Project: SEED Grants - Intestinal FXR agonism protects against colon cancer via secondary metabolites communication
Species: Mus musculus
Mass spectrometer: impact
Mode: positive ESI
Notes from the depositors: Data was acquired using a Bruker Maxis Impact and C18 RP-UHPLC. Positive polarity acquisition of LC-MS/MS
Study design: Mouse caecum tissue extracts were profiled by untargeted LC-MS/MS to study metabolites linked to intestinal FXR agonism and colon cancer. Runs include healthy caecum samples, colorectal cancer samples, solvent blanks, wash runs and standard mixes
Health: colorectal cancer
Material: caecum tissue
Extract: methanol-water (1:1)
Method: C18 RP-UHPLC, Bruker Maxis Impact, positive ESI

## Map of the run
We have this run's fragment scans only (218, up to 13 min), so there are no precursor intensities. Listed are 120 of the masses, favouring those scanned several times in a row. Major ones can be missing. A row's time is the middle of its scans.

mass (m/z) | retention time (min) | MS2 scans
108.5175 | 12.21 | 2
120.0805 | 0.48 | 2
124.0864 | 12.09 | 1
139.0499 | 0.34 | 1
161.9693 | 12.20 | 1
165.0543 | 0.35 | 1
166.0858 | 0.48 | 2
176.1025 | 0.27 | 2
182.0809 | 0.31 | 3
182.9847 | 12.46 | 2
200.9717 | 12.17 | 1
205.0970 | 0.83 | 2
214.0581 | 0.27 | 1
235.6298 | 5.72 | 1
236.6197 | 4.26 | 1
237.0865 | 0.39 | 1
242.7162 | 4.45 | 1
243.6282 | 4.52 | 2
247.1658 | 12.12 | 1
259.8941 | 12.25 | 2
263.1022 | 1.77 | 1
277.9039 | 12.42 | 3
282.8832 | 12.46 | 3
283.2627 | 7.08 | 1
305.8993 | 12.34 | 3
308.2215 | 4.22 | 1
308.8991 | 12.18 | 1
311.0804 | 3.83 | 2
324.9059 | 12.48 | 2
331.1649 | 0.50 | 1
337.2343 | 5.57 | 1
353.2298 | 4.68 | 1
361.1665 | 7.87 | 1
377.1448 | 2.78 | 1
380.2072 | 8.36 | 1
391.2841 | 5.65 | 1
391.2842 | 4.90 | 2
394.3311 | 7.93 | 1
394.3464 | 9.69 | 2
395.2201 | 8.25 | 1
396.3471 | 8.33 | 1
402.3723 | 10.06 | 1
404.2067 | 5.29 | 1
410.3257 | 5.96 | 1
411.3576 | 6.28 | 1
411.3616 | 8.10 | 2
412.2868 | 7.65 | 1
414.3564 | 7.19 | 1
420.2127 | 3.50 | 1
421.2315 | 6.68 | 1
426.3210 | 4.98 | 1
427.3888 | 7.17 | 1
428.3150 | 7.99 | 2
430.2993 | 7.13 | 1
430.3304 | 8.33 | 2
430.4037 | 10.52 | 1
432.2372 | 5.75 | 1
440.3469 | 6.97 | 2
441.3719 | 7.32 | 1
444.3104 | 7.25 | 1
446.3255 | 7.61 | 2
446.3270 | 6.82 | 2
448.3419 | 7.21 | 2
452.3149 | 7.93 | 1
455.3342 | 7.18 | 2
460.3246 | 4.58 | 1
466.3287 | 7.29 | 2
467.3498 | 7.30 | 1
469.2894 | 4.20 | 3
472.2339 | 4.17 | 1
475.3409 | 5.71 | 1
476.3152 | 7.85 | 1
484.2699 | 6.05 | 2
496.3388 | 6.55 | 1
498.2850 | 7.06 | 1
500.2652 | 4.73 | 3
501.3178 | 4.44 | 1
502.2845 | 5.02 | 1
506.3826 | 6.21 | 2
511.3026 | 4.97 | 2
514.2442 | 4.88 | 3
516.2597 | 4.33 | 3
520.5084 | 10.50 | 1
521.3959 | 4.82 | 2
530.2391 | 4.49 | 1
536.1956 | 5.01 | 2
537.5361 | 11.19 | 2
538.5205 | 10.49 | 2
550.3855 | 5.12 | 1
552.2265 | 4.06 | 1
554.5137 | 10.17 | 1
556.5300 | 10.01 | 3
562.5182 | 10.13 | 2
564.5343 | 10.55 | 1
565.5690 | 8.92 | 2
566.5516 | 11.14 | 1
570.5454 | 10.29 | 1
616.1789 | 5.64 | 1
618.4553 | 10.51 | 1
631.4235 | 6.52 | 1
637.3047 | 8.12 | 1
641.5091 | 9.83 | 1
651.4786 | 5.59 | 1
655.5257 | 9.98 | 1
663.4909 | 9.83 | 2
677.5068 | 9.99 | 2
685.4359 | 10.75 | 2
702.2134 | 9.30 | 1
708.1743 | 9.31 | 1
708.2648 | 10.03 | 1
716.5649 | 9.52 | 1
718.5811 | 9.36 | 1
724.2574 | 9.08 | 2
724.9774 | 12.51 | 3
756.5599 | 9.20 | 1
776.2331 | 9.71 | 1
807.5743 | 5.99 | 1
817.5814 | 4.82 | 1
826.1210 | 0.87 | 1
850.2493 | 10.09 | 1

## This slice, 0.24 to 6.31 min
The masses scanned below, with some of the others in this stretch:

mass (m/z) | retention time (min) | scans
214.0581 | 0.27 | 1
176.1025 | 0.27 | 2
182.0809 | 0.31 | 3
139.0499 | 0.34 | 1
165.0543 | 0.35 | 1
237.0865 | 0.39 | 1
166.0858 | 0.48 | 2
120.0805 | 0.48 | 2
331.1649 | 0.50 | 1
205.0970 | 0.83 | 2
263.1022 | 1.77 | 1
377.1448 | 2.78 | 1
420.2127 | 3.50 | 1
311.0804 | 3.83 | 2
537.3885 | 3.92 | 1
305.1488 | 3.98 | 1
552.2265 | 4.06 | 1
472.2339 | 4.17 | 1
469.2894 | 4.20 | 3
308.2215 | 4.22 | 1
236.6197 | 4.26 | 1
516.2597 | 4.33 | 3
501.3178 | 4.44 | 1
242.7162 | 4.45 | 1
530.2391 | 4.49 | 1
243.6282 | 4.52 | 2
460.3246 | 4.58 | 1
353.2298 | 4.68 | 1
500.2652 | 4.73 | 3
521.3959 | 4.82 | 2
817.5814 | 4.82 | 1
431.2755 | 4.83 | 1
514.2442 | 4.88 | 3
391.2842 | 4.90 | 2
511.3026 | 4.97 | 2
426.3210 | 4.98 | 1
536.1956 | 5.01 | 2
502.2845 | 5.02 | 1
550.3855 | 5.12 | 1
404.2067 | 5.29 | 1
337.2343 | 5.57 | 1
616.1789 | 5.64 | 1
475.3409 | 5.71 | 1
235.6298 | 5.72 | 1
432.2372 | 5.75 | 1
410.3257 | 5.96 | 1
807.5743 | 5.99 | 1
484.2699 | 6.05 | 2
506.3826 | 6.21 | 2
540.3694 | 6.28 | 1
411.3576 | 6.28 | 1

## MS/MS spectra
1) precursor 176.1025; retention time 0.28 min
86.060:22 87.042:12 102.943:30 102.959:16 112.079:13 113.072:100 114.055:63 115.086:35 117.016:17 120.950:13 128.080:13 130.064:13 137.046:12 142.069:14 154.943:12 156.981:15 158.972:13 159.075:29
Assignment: Likely formula C6H13N3O3 ([M+H]+, ion C6H14N3O3+).

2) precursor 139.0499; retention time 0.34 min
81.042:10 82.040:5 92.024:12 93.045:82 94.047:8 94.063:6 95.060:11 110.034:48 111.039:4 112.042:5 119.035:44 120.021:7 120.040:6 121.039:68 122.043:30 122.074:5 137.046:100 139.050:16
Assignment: Likely Urocanic acid, O=C(O)C=Cc1cnc[nH]1 (C6H6N2O2, [M+H]+). Much of the strong signal is not assigned to this ion.

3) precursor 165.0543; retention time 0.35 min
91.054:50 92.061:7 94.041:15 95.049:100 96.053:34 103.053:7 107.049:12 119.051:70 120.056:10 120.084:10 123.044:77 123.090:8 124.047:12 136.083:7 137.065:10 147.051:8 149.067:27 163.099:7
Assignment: Ion formula C9H9O3+; adduct and structure open. This scan alone may not settle the call. (p = 0.98)

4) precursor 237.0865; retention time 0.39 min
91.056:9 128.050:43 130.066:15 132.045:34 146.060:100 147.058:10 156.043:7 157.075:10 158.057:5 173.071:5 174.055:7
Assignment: Tentative composition C11H13N2O4+. This scan alone may not settle the call. (p = 0.90).
Chance of each structure for C11H12N2O4 [M+H]+:
  3-(3-hydroxy-2-oxo-2,3-dihydro-1H-indol-3-yl)-alanine, NC(CC1(O)C(=O)Nc2ccccc21)C(=O)O (0.17)
  Formylkynurenine, NC(CC(=O)c1ccccc1NC=O)C(=O)O (0.09)
  other (0.74)

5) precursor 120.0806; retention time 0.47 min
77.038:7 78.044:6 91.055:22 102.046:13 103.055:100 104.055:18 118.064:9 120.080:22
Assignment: Ion formula C8H10N+; adduct and structure open. This scan alone may not settle the call.

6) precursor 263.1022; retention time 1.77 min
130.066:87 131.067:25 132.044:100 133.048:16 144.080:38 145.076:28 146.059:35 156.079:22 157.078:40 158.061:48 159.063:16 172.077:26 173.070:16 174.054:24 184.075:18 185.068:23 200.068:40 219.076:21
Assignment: Likely formula C13H14N2O4 ([M+H]+, ion C13H15N2O4+). This scan alone may not settle the call. (p = 0.74).
Chance of each structure for C13H14N2O4 [M+H]+:
  CC(=O)N1C(C(=O)O)CC2(O)c3ccccc3NC12 (0.24)
  other (0.76)

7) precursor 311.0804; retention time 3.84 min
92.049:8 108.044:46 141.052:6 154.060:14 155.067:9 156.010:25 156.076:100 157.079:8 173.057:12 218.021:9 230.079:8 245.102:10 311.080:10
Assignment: Likely Sulfadimethoxine, COc1cc(NS(=O)(=O)c2ccc(N)cc2)nc(OC)n1 (C12H14N4O4S, [M+H]+). (p = 0.78).
Chance of each structure for C12H14N4O4S [M+H]+:
  Sulfadimethoxine, COc1cc(NS(=O)(=O)c2ccc(N)cc2)nc(OC)n1 (0.78)
  sulphamoprine, COc1cc(OC)nc(NS(=O)(=O)c2ccc(N)cc2)n1 (0.09)
  Sulfadoxine, COc1ncnc(NS(=O)(=O)c2ccc(N)cc2)c1OC (0.05)
  other (0.08)

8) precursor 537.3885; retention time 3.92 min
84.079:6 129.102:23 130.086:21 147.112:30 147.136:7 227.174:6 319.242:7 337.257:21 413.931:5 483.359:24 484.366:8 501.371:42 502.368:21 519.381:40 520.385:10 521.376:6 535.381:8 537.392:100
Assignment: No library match. No confident formula. By mass alone: 147.112 C6H15N2O2+, 130.086 C6H12NO2+, 129.102 C6H13N2O+.

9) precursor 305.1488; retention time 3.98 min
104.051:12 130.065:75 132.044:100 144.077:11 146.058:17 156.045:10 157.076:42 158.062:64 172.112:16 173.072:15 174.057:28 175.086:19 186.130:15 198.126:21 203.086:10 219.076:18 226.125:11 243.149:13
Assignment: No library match. No confident formula. By mass alone: 172.112 C12H14N+, 130.065 C9H8N+. Often a marker: 130.065 (indole methylene); isomers are possible.

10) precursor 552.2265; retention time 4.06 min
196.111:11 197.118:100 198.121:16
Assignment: Tentative composition C23H38NO14+. This scan alone may not settle the call. (p = 0.76)

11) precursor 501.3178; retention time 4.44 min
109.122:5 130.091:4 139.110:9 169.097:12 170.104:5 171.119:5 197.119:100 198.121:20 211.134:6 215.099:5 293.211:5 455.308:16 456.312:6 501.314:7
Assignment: Tentative composition C28H46NaO6+. This scan alone may not settle the call. Much of the strong signal is not assigned to this ion.

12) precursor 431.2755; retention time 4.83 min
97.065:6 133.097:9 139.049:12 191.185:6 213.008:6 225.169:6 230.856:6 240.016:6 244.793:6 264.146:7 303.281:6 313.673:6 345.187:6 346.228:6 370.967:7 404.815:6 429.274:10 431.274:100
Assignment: Tentative composition C24H40NaO5+. This scan alone may not settle the call.

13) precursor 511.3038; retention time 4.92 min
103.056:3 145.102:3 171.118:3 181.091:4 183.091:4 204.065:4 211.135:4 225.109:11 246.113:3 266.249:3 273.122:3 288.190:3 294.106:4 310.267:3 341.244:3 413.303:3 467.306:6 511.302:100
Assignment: Tentative composition C29H44NaO6+. This scan alone may not settle the call.

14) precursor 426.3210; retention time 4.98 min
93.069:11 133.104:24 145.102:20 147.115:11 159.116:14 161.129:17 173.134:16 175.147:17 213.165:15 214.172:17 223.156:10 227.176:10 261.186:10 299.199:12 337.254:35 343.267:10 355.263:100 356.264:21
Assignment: Likely cholic acid, CC(CCC(=O)O)C1CCC2C3C(O)CC4CC(O)CCC4(C)C3CC(O)C12C or a close isomer (C24H40O5, [M+NH4]+).

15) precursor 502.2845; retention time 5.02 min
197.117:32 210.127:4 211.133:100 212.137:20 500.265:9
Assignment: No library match. No confident formula.

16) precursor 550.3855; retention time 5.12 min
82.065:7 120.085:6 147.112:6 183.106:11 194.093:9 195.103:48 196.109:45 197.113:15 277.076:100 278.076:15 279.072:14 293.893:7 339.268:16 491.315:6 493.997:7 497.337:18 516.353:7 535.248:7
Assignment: Tentative composition C30H52N3O6+. (p = 0.87) Likely class: Steroids and steroid derivatives. This scan alone may not settle the call.

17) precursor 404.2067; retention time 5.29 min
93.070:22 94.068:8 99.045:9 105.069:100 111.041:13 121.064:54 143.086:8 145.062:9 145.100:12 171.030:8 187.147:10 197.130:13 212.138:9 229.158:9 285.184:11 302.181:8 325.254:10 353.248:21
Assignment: Tentative composition C22H30NO6+. This scan alone may not settle the call. (p = 0.78)

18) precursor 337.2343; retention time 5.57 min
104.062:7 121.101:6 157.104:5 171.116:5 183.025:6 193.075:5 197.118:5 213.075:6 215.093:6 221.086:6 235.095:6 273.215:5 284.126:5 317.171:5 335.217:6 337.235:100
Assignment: Tentative composition C18H34NaO4+. This scan alone may not settle the call.

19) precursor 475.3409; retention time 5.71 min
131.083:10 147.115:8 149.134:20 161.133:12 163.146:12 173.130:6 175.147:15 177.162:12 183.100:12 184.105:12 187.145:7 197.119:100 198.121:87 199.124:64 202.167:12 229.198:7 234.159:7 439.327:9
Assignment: Ion formula C29H47O5+; adduct and structure open. This scan alone may not settle the call. Much of the strong signal is not assigned to this ion.

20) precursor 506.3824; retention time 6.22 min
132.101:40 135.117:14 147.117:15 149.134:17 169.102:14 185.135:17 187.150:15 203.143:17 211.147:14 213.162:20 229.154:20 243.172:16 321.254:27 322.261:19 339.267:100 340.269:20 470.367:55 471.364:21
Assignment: Ion formula C30H52NO5+; adduct and structure open. This scan alone may not settle the call.

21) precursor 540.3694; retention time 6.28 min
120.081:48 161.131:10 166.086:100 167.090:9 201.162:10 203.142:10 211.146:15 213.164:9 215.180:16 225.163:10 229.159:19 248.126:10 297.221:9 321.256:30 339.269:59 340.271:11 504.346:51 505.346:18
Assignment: Likely Phe-DCA, CC(CCC(=O)NC(Cc1ccccc1)C(=O)O)C1CCC2C3CCC4CC(O)CCC4(C)C3CC(O)C12C (C33H49NO5, [M+H]+). (p = 0.72). Likely class: Steroids and steroid derivatives.
Chance of each structure for C33H49NO5 [M+H]+:
  Phe-DCA, CC(CCC(=O)NC(Cc1ccccc1)C(=O)O)C1CCC2C3CCC4CC(O)CCC4(C)C3CC(O)C12C (0.72)
  Phenylalanine conjugated chenodeoxycholic acid, CC(CCC(=O)NC(Cc1ccccc1)C(=O)O)C1CCC2C3C(O)CC4CC(O)CCC4(C)C3CCC12C (0.04)
  other (0.24)

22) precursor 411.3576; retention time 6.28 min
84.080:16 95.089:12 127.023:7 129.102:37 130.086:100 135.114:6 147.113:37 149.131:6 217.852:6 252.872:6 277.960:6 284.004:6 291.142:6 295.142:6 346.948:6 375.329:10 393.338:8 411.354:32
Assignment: Likely formula C24H46N2O3 ([M+H]+, ion C24H47N2O3+). (p = 0.72) Likely class: Carboxylic acids and derivatives. This scan alone may not settle the call.

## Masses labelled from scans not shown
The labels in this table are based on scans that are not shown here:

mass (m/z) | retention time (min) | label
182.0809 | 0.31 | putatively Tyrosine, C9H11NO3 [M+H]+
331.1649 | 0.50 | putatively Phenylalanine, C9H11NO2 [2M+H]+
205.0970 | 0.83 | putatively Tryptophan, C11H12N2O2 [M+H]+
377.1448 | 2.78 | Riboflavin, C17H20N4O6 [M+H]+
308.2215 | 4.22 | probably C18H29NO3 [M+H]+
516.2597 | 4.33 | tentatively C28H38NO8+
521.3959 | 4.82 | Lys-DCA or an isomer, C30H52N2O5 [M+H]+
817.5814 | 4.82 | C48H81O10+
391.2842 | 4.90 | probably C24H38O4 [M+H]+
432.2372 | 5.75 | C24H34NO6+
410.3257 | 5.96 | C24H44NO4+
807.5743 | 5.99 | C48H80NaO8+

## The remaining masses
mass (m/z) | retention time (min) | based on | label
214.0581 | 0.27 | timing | probably [M+K]+ of the molecule that gives 176.1025 (C6H13N3O3)
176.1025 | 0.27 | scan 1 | probably C6H13N3O3 [M+H]+
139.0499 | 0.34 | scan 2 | likely Urocanic acid, C6H6N2O2 [M+H]+ (the spectrum may be mixed)
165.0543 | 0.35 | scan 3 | probably C9H9O3+
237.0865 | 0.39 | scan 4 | tentatively C11H13N2O4+
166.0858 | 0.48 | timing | probably [M+H]+ of the molecule that gives 331.1649 (putatively Phenylalanine)
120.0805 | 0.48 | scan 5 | probably C8H10N+
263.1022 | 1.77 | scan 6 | probably C13H14N2O4 [M+H]+
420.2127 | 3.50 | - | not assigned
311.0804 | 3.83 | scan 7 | likely Sulfadimethoxine, C12H14N4O4S [M+H]+, often an added standard
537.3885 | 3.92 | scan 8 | not assigned
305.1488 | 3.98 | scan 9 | not assigned
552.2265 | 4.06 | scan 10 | tentatively C23H38NO14+
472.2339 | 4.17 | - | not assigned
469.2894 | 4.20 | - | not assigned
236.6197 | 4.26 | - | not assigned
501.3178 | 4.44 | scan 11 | tentatively C28H46NaO6+ (the spectrum may be mixed)
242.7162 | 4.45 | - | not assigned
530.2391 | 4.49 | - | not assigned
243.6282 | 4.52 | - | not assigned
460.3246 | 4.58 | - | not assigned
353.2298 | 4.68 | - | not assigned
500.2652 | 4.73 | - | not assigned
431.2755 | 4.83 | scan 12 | tentatively C24H40NaO5+
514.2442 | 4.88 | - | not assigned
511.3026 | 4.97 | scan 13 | tentatively C29H44NaO6+
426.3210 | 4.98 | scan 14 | likely cholic acid or an isomer, C24H40O5 [M+NH4]+
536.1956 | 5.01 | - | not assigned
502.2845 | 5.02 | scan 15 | not assigned
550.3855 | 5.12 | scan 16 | tentatively C30H52N3O6+
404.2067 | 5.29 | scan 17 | tentatively C22H30NO6+
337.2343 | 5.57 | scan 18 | tentatively C18H34NaO4+
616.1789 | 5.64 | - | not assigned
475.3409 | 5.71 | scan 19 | probably C29H47O5+ (the spectrum may be mixed)
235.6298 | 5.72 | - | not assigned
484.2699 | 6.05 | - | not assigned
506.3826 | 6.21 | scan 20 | probably C30H52NO5+
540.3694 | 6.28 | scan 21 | likely Phe-DCA, C33H49NO5 [M+H]+
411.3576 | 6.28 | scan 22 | probably C24H46N2O3 [M+H]+

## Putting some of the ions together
- At 0.27 min, 2 masses probably come from one molecule, C6H13N3O3: 176.1025 [M+H]+ and 214.0581 [M+K]+.
- At 0.50 min, 2 masses probably come from one molecule, putatively Phenylalanine (C9H11NO2): 331.1649 [2M+H]+ and 166.0858 [M+H]+.